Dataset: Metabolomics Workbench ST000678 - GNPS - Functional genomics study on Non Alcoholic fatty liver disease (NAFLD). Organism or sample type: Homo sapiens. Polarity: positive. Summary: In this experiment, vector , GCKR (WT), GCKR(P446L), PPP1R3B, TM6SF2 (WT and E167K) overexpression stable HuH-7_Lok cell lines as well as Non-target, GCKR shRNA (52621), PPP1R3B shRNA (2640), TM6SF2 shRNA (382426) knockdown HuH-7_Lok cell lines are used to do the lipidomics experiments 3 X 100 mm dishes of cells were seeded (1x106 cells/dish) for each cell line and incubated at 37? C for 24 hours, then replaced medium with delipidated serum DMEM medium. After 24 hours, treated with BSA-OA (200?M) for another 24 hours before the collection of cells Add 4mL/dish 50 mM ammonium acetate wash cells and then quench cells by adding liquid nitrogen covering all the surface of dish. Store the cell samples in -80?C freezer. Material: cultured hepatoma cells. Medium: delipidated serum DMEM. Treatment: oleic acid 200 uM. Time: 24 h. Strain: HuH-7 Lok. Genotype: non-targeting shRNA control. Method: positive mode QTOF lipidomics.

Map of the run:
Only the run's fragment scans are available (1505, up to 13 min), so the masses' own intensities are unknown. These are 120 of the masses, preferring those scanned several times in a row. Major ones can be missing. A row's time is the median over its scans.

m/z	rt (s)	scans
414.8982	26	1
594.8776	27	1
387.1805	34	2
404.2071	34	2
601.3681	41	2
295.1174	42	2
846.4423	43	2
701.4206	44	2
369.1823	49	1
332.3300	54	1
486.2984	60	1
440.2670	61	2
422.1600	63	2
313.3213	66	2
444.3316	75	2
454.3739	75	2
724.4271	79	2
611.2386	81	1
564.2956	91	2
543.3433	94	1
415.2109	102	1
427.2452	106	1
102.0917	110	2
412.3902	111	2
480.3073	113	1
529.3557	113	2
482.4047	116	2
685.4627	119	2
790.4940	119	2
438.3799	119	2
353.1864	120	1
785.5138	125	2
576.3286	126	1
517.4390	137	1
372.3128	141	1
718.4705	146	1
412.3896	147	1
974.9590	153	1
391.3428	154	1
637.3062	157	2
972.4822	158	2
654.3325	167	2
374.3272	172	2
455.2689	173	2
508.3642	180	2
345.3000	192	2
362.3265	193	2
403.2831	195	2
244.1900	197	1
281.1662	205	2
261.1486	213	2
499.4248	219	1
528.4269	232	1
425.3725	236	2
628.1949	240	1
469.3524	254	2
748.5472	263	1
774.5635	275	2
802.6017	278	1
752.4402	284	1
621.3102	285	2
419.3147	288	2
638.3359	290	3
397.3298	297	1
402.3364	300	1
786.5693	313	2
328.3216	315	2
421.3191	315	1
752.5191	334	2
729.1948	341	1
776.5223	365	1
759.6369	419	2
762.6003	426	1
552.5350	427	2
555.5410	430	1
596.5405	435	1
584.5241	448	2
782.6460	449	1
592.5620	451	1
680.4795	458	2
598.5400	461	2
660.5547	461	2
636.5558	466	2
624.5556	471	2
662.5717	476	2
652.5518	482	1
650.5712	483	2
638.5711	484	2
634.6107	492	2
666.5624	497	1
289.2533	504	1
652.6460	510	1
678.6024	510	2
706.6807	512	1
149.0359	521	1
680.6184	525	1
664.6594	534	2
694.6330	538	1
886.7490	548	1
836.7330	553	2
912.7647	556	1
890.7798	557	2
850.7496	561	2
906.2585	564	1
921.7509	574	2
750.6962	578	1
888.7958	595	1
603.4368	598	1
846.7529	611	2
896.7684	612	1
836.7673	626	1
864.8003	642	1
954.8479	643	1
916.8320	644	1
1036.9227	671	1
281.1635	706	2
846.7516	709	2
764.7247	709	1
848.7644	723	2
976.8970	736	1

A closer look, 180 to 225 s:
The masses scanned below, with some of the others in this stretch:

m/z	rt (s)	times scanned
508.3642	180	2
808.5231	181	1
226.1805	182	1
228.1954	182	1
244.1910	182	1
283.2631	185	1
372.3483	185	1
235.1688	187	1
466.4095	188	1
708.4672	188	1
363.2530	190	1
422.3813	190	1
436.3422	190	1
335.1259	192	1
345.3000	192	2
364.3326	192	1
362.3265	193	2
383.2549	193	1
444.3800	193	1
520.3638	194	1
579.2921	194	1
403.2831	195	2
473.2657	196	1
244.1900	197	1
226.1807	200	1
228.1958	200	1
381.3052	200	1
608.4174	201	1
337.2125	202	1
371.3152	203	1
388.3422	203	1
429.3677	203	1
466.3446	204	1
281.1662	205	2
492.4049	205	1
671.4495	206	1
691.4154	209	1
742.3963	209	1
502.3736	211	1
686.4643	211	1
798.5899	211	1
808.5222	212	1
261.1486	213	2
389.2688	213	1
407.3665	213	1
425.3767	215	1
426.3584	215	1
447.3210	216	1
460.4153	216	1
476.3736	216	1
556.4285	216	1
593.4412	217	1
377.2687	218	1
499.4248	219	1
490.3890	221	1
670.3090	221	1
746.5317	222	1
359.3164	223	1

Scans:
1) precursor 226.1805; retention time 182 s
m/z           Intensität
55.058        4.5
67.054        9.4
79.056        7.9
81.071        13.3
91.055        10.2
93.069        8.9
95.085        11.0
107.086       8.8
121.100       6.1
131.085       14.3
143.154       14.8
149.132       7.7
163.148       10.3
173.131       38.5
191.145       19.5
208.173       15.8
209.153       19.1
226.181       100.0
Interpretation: Ion formula C13H24NO2+; adduct and structure open.
Annotated peaks:
226.181 precursor
209.153 C13H21O2+ (loss of NH3)
173.131 C13H17+ (loss of 2 H2O + NH3)
163.148 C12H19+ (loss of CH5NO2)
149.132 C11H17+ (loss of C2H7NO2)
131.085 C10H11+
121.100 C9H13+
107.086 C8H11+
95.085 C7H11+
93.069 C7H9+
91.055 C7H7+
81.071 C6H9+
67.054 C5H7+

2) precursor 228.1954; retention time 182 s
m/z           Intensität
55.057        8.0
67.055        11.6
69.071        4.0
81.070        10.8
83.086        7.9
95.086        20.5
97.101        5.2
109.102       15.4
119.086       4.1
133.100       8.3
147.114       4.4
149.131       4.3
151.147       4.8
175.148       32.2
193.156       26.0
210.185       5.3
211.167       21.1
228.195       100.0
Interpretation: Ion formula C13H26NO2+; adduct and structure open.
Annotated peaks:
228.195 precursor
210.185 C13H24NO+ (loss of H2O)
175.148 C13H19+ (loss of 2 H2O + NH3)
151.147 C11H19+ (loss of C2H7NO2)
133.100 C10H13+
119.086 C9H11+
109.102 C8H13+
97.101 C7H13+
95.086 C7H11+
83.086 C6H11+
81.070 C6H9+
69.071 C5H9+

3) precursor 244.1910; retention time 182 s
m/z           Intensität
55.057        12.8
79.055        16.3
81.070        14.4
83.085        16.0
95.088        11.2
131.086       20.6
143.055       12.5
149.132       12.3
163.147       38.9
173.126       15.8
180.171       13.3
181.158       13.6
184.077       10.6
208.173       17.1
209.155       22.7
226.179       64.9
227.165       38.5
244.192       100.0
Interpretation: Ion formula C13H26NO3+; adduct and structure open.
Annotated peaks:
244.192 precursor
227.165 C13H23O3+ (loss of NH3)
226.179 C13H24NO2+ (loss of H2O)
181.158 C12H21O+ (loss of CH5NO2)
163.147 C12H19+
149.132 C11H17+
131.086 C10H11+
83.085 C6H11+
81.070 C6H9+
79.055 C6H7+

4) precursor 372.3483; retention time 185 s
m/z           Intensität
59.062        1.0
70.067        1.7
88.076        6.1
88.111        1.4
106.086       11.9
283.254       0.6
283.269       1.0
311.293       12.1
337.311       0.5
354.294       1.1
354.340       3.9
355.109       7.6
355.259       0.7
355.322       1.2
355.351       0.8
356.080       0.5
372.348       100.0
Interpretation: Ion C22H46NO3+, likely [M+H]+ of C22H45NO3; structure open. Likely class: Fatty Acyls.
Candidates for C22H45NO3 [M+H]+, with the chance of each:
36% N,N-bis(2-hydroxyethyl)octadecanamide, CCCCCCCCCCCCCCCCCC(=O)N(CCO)CCO
11% 2-(2-hydroxyethylamino)ethyl octadecanoate, CCCCCCCCCCCCCCCCCC(=O)OCCNCCO
53% something else
Annotated peaks:
372.348 precursor
355.322 C22H43O3+ (loss of NH3)
337.311 C22H41O2+ (loss of H2O + NH3)
311.293 C20H39O2+ (loss of C2H7NO)
106.086 C4H12NO2+
88.111 C5H14N+
88.076 C4H10NO+

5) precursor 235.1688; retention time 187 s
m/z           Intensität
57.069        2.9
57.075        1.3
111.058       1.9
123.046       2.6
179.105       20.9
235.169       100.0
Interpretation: Ion formula probably C15H23O2+. The call may need more than this one scan.

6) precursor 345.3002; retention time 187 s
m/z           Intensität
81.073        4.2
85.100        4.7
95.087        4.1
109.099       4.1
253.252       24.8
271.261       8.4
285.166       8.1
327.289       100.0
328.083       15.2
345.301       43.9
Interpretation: A weak lead: MG 17:0, C20H40O4, [M+H]+. A better scan would help confirm this.
Annotated peaks:
345.301 precursor
327.289 C20H39O3+ (loss of H2O)
253.252 C17H33O+ (loss of C3H8O3)

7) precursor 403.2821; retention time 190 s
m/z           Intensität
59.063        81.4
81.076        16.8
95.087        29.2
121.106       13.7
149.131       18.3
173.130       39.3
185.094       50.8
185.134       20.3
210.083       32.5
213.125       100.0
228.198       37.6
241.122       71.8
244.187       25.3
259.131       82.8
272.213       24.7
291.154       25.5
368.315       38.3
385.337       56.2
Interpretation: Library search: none. Formula: undetermined. Small ions: 95.087 C7H11+.

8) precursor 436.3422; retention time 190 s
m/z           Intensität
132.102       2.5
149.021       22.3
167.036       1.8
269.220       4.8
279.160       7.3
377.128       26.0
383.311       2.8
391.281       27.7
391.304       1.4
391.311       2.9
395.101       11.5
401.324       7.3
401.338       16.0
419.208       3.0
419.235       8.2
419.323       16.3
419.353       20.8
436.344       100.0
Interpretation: Ion formula probably C26H46NO4+.

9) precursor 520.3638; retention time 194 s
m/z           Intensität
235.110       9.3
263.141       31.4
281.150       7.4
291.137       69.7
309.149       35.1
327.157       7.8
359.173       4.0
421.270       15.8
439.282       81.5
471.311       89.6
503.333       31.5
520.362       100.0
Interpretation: Ion formula probably C30H50NO6+.
Annotated peaks:
520.362 precursor
471.311 C29H43O5+
439.282 C28H39O4+
263.141 C19H19O+

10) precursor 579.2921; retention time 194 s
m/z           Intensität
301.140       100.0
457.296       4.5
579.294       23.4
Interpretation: Ion formula C32H44NaO8+; adduct and structure open.
Annotated peaks:
579.294 precursor
301.140 C16H22NaO4+

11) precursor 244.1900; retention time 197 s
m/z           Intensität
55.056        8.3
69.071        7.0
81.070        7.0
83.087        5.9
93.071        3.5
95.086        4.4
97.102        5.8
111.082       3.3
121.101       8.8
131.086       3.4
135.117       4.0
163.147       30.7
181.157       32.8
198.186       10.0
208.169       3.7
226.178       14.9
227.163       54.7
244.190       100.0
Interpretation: Ion formula C13H26NO3+; adduct and structure open. Likely class: Fatty Acyls.
Candidates for C13H25NO3 [M+H]+, with the chance of each:
11% 13-amino-13-oxotridecanoic acid, NC(=O)CCCCCCCCCCCC(=O)O (in silico)
89% something else
Annotated peaks:
244.190 precursor
227.163 C13H23O3+ (loss of NH3)
208.169 C13H22NO+ (loss of 2 H2O)
198.186 C12H24NO+ (loss of CH2O2)
163.147 C12H19+
135.117 C10H15+
131.086 C10H11+
121.101 C9H13+
97.102 C7H13+
95.086 C7H11+
81.070 C6H9+

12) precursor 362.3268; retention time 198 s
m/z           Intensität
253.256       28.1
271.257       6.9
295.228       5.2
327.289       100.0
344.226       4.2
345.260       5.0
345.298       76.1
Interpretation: Comes out with scan 6, and the two masses fit one molecule, C20H40O4, as [M+H]+ there and [M+NH4]+ here. So this ion is probably C20H44NO4+.
Annotated peaks:
345.298 C20H41O4+ (loss of NH3)
327.289 C20H39O3+ (loss of H2O + NH3)

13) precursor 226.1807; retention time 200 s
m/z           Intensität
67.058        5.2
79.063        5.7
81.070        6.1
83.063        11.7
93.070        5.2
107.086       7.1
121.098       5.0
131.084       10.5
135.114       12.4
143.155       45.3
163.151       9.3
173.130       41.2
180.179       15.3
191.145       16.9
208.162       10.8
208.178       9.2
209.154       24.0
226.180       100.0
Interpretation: Ion formula C13H24NO2+; adduct and structure open. A better scan would help confirm this.

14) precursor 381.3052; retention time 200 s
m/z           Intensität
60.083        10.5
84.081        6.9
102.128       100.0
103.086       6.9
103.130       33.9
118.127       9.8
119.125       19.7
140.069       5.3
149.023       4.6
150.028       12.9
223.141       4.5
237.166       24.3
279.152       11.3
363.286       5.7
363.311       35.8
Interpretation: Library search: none. Formula: undetermined. Small ions: 103.086 C4H11N2O+, 102.128 C6H16N+, 84.081 C5H10N+.

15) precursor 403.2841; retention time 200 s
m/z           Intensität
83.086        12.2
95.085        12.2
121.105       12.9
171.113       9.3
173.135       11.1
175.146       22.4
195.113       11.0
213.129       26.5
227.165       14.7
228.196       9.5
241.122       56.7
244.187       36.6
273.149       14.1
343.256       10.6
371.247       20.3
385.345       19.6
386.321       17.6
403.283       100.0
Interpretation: Ion formula probably C25H39O4+.

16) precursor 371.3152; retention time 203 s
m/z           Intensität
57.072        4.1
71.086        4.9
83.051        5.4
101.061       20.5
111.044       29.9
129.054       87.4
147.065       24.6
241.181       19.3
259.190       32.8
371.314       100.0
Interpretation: Ion formula C22H43O4+; adduct and structure open. Likely class: Fatty Acyls.
Annotated peaks:
371.314 precursor
259.190 C14H27O4+
241.181 C14H25O3+
147.065 C6H11O4+
129.054 C6H9O3+
111.044 C6H7O2+
101.061 C5H9O2+
71.086 C5H11+

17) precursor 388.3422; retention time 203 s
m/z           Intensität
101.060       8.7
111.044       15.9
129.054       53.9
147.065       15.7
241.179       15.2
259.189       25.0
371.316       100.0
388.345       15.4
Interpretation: Ion formula C22H46NO4+; adduct and structure open. Likely class: Fatty Acyls.
Annotated peaks:
388.345 precursor
371.316 C22H43O4+ (loss of NH3)
259.189 C14H27O4+
147.065 C6H11O4+
129.054 C6H9O3+
111.044 C6H7O2+
101.060 C5H9O2+

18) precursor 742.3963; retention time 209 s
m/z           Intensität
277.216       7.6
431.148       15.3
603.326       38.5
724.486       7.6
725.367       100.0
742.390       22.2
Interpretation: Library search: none. Tentative formulas, best first: C44H57ClN3O5+, score 0.08.

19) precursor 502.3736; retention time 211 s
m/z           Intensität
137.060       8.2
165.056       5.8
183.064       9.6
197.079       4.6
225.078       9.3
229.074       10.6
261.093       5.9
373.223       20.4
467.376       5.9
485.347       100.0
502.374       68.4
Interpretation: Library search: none. Formula: undetermined. Neutral losses: NH3 to 485.347.

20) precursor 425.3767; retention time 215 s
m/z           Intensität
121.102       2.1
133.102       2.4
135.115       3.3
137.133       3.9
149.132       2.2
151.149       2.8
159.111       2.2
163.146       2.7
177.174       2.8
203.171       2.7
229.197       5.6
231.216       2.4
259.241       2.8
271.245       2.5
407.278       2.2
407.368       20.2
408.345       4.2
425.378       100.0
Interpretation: Ion formula C30H49O+; adduct and structure open.
Annotated peaks:
425.378 precursor
407.368 C30H47+ (loss of H2O)
259.241 C19H31+
151.149 C11H19+
149.132 C11H17+
137.133 C10H17+
133.102 C10H13+
121.102 C9H13+

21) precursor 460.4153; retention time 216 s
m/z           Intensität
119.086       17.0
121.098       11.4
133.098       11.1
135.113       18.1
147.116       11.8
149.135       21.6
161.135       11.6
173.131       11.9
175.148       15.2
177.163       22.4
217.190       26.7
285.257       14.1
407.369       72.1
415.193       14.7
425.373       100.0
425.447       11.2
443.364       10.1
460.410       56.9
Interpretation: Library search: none. Formula: undetermined. Small ions: 119.086 C9H11+.

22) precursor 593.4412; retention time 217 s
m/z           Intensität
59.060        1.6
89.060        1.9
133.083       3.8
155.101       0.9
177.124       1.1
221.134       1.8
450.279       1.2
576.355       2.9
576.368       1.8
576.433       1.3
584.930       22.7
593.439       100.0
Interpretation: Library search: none. Formula: undetermined. Small ions: 89.060 C4H9O2+, 59.060 C2H7N2+.

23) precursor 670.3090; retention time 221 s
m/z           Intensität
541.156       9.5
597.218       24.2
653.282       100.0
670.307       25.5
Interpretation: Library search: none. Tentative formulas, best first: C32H48NO14+, score 0.39; C36H45N3NaO8+, score 0.09. Neutral losses: NH3 to 653.282.

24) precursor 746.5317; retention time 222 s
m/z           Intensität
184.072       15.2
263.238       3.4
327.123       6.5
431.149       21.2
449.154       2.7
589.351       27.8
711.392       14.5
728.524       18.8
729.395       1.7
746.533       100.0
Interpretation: Likely the lipid PC 32:2;O (C40H76NO9P, [M+H]+).
Annotated peaks:
746.533 precursor
728.524 C40H75NO8P+ (loss of H2O)
589.351 C30H54O9P+
327.123 C19H19O5+
263.238 C18H31O+
184.072 C5H15NO4P+

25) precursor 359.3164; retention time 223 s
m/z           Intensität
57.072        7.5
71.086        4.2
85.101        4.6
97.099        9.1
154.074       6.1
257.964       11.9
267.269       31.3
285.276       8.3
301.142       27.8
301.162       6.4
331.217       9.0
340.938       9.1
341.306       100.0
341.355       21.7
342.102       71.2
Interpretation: A weak lead: MG 18:0, C21H42O4, [M+H]+.

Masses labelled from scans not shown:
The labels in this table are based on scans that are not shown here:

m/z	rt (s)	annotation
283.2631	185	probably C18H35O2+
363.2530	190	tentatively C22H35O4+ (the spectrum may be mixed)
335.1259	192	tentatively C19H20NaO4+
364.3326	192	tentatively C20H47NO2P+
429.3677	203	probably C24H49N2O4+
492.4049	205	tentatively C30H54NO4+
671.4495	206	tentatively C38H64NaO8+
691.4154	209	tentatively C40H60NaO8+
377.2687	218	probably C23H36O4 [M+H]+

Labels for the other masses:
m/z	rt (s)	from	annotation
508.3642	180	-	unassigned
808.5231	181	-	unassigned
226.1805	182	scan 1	C13H24NO2+
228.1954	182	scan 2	C13H26NO2+
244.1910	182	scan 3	C13H26NO3+
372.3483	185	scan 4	probably C22H45NO3 [M+H]+
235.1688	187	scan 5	tentatively C15H23O2+
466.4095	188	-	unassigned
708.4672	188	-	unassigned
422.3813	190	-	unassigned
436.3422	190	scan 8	tentatively C26H46NO4+
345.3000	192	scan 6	tentatively MG 17:0, C20H40O4 [M+H]+
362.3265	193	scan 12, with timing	probably [M+NH4]+ of the molecule that gives 345.3000 (tentatively MG 17:0)
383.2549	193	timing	probably [M+K]+ of the molecule that gives 345.3000 (tentatively MG 17:0)
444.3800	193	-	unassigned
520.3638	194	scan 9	tentatively C30H50NO6+
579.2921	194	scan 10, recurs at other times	C32H44NaO8+ (perhaps background, or a peak's tail)
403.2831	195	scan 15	tentatively C25H39O4+
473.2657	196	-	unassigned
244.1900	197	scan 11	C13H26NO3+
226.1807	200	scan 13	probably C13H24NO2+
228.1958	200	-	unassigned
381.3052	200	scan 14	unassigned
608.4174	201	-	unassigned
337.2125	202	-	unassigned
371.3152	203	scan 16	C22H43O4+
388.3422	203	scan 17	C22H46NO4+
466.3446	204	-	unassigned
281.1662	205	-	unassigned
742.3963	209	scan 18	unassigned
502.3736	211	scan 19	unassigned
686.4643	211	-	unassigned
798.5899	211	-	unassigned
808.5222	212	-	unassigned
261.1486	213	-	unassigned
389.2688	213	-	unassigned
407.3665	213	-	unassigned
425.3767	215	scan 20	C30H49O+
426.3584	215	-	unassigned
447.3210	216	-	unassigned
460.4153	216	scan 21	unassigned
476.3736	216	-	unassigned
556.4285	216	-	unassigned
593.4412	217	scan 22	unassigned
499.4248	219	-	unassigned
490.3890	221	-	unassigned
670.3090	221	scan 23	unassigned
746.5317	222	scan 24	likely PC 32:2;O, C40H76NO9P [M+H]+
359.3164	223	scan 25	tentatively MG 18:0, C21H42O4 [M+H]+

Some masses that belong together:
- At 192 s, 3 masses probably come from one molecule, tentatively MG 17:0 (C20H40O4): 345.3000 [M+H]+, 362.3265 [M+NH4]+ and 383.2549 [M+K]+.